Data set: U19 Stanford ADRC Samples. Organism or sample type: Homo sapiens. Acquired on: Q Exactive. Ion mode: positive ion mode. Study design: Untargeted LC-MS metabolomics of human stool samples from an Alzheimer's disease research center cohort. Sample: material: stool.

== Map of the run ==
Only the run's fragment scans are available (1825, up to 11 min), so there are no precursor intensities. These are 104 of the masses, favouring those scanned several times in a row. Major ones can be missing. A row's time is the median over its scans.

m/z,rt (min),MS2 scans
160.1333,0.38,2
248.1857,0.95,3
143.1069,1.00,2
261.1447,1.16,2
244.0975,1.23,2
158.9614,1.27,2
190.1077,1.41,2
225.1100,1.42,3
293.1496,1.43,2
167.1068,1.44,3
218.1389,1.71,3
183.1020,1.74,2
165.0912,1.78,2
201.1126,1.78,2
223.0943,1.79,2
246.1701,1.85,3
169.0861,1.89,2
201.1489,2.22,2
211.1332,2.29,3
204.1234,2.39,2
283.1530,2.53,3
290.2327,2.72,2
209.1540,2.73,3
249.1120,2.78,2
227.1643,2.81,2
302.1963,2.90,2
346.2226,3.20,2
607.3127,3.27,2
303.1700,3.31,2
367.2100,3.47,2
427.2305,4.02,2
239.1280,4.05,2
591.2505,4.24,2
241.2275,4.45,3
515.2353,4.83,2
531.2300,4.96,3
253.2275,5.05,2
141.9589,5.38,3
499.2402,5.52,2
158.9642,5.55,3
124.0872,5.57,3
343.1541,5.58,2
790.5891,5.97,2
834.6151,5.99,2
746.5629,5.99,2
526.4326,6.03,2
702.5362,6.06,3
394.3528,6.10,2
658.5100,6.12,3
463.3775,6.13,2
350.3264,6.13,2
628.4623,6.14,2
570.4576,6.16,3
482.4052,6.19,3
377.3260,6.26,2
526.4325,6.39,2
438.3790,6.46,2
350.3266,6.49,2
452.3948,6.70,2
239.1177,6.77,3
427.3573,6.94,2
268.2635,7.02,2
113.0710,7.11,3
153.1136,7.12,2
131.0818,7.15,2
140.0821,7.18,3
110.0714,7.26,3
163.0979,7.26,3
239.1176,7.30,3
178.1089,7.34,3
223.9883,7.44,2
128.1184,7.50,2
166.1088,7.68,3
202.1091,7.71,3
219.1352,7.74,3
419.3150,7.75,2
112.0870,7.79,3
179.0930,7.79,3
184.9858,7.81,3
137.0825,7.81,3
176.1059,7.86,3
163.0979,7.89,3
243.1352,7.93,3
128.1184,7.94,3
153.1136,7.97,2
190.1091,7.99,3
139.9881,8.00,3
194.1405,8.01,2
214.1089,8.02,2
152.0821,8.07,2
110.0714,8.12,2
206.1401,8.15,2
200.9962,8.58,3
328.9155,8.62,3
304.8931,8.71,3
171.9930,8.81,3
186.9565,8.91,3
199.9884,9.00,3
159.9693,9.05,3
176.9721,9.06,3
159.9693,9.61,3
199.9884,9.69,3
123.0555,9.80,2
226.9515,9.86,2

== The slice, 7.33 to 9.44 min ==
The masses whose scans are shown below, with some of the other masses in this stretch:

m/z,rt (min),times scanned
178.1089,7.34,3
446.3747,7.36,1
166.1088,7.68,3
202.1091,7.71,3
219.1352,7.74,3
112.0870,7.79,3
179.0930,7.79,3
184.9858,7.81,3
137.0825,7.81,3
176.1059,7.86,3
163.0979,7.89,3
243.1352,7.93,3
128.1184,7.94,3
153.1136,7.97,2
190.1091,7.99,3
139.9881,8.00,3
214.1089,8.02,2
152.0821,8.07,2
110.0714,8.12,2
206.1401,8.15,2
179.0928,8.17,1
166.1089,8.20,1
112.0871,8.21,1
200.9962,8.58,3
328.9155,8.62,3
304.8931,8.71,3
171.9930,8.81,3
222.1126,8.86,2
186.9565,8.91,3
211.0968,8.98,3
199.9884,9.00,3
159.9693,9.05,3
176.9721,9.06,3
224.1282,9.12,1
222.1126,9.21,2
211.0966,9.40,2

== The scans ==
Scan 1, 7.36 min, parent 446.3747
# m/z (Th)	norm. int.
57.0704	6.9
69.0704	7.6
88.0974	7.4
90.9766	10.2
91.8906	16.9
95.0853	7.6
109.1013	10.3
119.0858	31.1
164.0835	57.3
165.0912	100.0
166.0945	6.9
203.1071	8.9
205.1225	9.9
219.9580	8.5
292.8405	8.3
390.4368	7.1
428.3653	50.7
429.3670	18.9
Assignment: Ion C27H48N3O2+; neutral C27H47N3O2, RDBE 6; structure open.
Peak assignments:
57.0704 C4H9+
69.0704 C5H9+
95.0853 C7H11+
109.1013 C8H13+
119.0858 C9H11+
164.0835 C10H12O2+•
165.0912 C10H13O2+
203.1071 C13H15O2+
205.1225 C13H17O2+
428.3653 C27H46N3O+ loss of H2O

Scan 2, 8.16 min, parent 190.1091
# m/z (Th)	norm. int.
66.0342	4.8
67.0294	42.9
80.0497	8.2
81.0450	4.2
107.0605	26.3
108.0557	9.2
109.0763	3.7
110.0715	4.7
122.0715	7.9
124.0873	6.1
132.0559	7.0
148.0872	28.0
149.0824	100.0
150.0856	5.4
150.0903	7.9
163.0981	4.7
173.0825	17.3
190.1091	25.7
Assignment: Composition C9H12N5+; not identified further.
Peak assignments:
66.0342 C4H4N+
67.0294 C3H3N2+
80.0497 C5H6N+
81.0450 C4H5N2+
107.0605 C6H7N2+ loss of C3H5N3
108.0557 C5H6N3+ loss of C4H6N2
110.0715 C5H8N3+ loss of C4H4N2
122.0715 C6H8N3+ loss of C3H4N2
124.0873 C6H10N3+ loss of C3H2N2
132.0559 C7H6N3+ loss of C2H6N2
148.0872 C8H10N3+ loss of CH2N2
149.0824 C7H9N4+ loss of C2H3N
163.0981 C8H11N4+ loss of HCN
173.0825 C9H9N4+ loss of NH3
190.1091 C9H12N5+ (precursor)

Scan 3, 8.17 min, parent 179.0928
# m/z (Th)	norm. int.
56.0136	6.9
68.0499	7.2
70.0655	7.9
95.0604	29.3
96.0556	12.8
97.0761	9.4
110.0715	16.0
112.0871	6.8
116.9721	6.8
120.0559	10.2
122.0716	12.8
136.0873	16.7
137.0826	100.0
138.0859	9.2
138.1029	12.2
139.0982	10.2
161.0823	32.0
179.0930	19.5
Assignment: Composition C8H11N4O+; not identified further.
Peak assignments:
56.0136 C2H2NO+
68.0499 C4H6N+
70.0655 C4H8N+
95.0604 C5H7N2+ loss of C3H4N2O
96.0556 C4H6N3+ loss of C4H5NO
97.0761 C5H9N2+ loss of C3H2N2O
110.0715 C5H8N3+ loss of C3H3NO
112.0871 C5H10N3+ loss of C3HNO
120.0559 C6H6N3+ loss of C2H5NO
122.0716 C6H8N3+ loss of C2H3NO
136.0873 C7H10N3+ loss of HNCO
137.0826 C6H9N4+ loss of C2H2O
161.0823 C8H9N4+ loss of H2O
179.0930 C8H11N4O+ (precursor)

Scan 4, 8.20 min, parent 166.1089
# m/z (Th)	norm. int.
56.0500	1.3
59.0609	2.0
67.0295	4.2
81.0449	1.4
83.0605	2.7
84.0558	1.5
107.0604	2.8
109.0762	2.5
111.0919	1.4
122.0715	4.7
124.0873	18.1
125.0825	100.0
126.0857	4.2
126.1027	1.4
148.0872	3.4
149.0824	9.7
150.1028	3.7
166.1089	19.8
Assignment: Composition C7H12N5+; not identified further.
Peak assignments:
67.0295 C3H3N2+ loss of C4H9N3
122.0715 C6H8N3+ loss of CH4N2
124.0873 C6H10N3+ loss of CH2N2
125.0825 C5H9N4+ loss of C2H3N
149.0824 C7H9N4+ loss of NH3
166.1089 C7H12N5+ (precursor)

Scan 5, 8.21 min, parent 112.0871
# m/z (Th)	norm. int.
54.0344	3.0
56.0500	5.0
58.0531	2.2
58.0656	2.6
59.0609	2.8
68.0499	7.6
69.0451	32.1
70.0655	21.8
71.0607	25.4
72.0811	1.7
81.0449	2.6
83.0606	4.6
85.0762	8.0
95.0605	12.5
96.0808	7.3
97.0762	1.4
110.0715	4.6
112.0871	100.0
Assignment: Composition C5H10N3+; not identified further.
Peak assignments:
54.0344 C3H4N+ loss of C2H6N2
56.0500 C3H6N+ loss of C2H4N2
58.0656 C3H8N+ loss of C2H2N2
59.0609 C2H7N2+ loss of C3H3N
68.0499 C4H6N+ loss of CH4N2
69.0451 C3H5N2+ loss of C2H5N
70.0655 C4H8N+ loss of CH2N2
71.0607 C3H7N2+ loss of C2H3N
72.0811 C4H10N+ loss of CN2
81.0449 C4H5N2+ loss of CH5N
83.0606 C4H7N2+ loss of CH3N
85.0762 C4H9N2+ loss of HCN
95.0605 C5H7N2+ loss of NH3
112.0871 C5H10N3+ (precursor)

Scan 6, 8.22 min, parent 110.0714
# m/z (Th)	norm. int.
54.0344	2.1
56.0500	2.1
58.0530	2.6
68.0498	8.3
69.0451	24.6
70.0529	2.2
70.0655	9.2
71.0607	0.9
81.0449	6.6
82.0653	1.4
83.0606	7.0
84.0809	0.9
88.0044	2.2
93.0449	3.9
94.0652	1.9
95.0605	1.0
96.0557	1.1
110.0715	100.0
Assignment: Composition C5H8N3+; not identified further.
Peak assignments:
54.0344 C3H4N+ loss of C2H4N2
56.0500 C3H6N+ loss of C2H2N2
68.0498 C4H6N+ loss of CH2N2
69.0451 C3H5N2+ loss of C2H3N
70.0655 C4H8N+ loss of CN2
81.0449 C4H5N2+ loss of CH3N
83.0606 C4H7N2+ loss of HCN
93.0449 C5H5N2+ loss of NH3
96.0557 C4H6N3+ loss of CH2
110.0715 C5H8N3+ (precursor)

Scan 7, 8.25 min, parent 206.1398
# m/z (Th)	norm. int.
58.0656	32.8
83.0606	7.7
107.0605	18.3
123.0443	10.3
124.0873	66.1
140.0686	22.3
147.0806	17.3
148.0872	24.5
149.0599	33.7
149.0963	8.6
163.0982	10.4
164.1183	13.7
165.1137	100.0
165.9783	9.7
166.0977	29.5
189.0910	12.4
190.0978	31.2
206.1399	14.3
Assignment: Composition C10H16N5+; not identified further.
Peak assignments:
58.0656 C3H8N+
83.0606 C4H7N2+
107.0605 C6H7N2+ loss of C4H9N3
124.0873 C6H10N3+ loss of C4H6N2
148.0872 C8H10N3+ loss of C2H6N2
163.0982 C8H11N4+ loss of C2H5N
164.1183 C9H14N3+ loss of CH2N2
165.1137 C8H13N4+ loss of C2H3N
206.1399 C10H16N5+ (precursor)

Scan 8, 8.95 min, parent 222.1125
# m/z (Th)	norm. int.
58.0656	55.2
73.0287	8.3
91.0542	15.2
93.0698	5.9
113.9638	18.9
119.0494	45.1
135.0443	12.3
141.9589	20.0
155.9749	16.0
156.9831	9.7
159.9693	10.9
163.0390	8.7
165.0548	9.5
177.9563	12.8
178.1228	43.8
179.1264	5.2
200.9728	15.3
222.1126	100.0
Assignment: Composition C12H16NO3+; not identified further.
Peak assignments:
58.0656 C3H8N+
73.0287 C3H5O2+
91.0542 C7H7+
93.0698 C7H9+
119.0494 C8H7O+
135.0443 C8H7O2+ loss of C4H9NO
163.0390 C9H7O3+ loss of C3H9N
165.0548 C9H9O3+ loss of C3H7N
178.1228 C11H16NO+ loss of CO2
222.1126 C12H16NO3+ (precursor)

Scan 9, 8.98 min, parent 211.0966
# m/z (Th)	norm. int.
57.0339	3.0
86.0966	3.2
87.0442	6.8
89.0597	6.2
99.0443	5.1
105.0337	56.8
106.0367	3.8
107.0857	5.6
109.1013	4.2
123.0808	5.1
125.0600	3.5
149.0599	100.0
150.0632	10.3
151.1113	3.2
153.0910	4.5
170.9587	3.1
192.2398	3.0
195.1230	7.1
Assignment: Ion C11H15O4+, likely [M+H]+ of C11H14O4; structure open. Likely class: Benzene and substituted derivatives.
Chance of each structure for C11H14O4 [M+H]+:
2-(2-Hydroxyethoxy)ethyl benzoate, O=C(OCCOCCO)c1ccccc1: 0.58
none of these: 0.42
Peak assignments:
87.0442 C4H7O2+
89.0597 C4H9O2+
99.0443 C5H7O2+
105.0337 C7H5O+
107.0857 C8H11+
109.1013 C8H13+
123.0808 C8H11O+ loss of C3H4O3
149.0599 C9H9O2+ loss of C2H6O2
153.0910 C9H13O2+ loss of C2H2O2

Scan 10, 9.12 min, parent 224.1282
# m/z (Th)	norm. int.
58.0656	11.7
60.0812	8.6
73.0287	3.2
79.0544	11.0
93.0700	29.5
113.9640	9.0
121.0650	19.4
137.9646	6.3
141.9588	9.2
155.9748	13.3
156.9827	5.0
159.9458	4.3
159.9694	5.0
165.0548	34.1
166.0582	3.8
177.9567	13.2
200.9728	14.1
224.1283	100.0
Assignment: Composition C12H18NO3+; not identified further.
Peak assignments:
58.0656 C3H8N+
60.0812 C3H10N+
73.0287 C3H5O2+
79.0544 C6H7+
93.0700 C7H9+
121.0650 C8H9O+
165.0548 C9H9O3+ loss of C3H9N
224.1283 C12H18NO3+ (precursor)

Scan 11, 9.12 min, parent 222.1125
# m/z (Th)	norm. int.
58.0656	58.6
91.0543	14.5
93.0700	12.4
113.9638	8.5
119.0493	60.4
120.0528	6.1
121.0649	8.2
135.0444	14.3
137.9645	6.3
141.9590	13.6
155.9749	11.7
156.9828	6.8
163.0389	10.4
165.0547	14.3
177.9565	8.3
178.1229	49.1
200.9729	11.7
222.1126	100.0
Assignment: Composition C12H16NO3+; not identified further.
Peak assignments:
58.0656 C3H8N+
91.0543 C7H7+
93.0700 C7H9+
119.0493 C8H7O+
121.0649 C8H9O+
135.0444 C8H7O2+ loss of C4H9NO
163.0389 C9H7O3+ loss of C3H9N
165.0547 C9H9O3+ loss of C3H7N
178.1229 C11H16NO+ loss of CO2
222.1126 C12H16NO3+ (precursor)

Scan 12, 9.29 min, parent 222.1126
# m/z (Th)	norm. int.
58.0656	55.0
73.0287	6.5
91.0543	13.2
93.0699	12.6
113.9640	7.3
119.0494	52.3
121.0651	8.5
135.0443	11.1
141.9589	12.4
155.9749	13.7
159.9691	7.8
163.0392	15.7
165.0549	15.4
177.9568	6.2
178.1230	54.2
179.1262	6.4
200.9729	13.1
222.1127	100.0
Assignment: Composition C12H16NO3+; not identified further.
Peak assignments:
58.0656 C3H8N+
73.0287 C3H5O2+
91.0543 C7H7+
93.0699 C7H9+
119.0494 C8H7O+
121.0651 C8H9O+
135.0443 C8H7O2+ loss of C4H9NO
163.0392 C9H7O3+ loss of C3H9N
165.0549 C9H9O3+ loss of C3H7N
178.1230 C11H16NO+ loss of CO2
222.1127 C12H16NO3+ (precursor)

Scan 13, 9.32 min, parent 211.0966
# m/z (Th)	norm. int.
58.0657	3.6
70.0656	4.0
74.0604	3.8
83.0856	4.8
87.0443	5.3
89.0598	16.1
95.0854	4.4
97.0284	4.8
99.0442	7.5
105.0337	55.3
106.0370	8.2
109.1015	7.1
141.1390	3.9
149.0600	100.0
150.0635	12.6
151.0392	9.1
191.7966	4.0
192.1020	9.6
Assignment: Ion C11H15O4+, likely [M+H]+ of C11H14O4; structure open. Likely class: Benzene and substituted derivatives.
Chance of each structure for C11H14O4 [M+H]+:
2-(2-Hydroxyethoxy)ethyl benzoate, O=C(OCCOCCO)c1ccccc1: 0.57
none of these: 0.43
Peak assignments:
83.0856 C6H11+
87.0443 C4H7O2+
89.0598 C4H9O2+
95.0854 C7H11+
97.0284 C5H5O2+
99.0442 C5H7O2+
105.0337 C7H5O+
109.1015 C8H13+
149.0600 C9H9O2+ loss of C2H6O2
151.0392 C8H7O3+ loss of C3H8O

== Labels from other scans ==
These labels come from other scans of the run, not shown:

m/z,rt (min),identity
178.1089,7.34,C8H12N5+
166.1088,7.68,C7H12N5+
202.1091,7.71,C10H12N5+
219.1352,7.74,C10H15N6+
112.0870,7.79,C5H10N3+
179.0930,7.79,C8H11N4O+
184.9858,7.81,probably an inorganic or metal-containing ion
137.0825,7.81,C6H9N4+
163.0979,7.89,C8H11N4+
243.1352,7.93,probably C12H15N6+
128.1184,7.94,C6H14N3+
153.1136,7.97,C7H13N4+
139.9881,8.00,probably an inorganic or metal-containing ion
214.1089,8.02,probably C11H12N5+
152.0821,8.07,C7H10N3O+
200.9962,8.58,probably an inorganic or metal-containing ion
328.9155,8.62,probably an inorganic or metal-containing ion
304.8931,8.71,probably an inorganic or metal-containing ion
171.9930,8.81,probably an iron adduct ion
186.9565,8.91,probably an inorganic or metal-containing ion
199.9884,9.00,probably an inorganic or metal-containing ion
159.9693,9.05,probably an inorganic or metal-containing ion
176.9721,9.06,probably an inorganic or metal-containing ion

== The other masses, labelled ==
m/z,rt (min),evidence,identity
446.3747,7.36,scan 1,C27H48N3O2+
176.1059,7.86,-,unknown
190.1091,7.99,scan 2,C9H12N5+
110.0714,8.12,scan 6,C5H8N3+
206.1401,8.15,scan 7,C10H16N5+
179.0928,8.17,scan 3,C8H11N4O+
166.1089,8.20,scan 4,C7H12N5+
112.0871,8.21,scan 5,C5H10N3+
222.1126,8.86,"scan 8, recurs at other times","C12H16NO3+ (perhaps background, or a peak's tail)"
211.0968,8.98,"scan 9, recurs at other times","probably C11H14O4 [M+H]+ (perhaps background, or a peak's tail)"
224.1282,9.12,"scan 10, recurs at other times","C12H18NO3+ (perhaps background, or a peak's tail)"
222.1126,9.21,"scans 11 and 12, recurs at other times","C12H16NO3+ (perhaps background, or a peak's tail)"
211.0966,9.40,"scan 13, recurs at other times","probably C11H14O4 [M+H]+ (perhaps background, or a peak's tail)"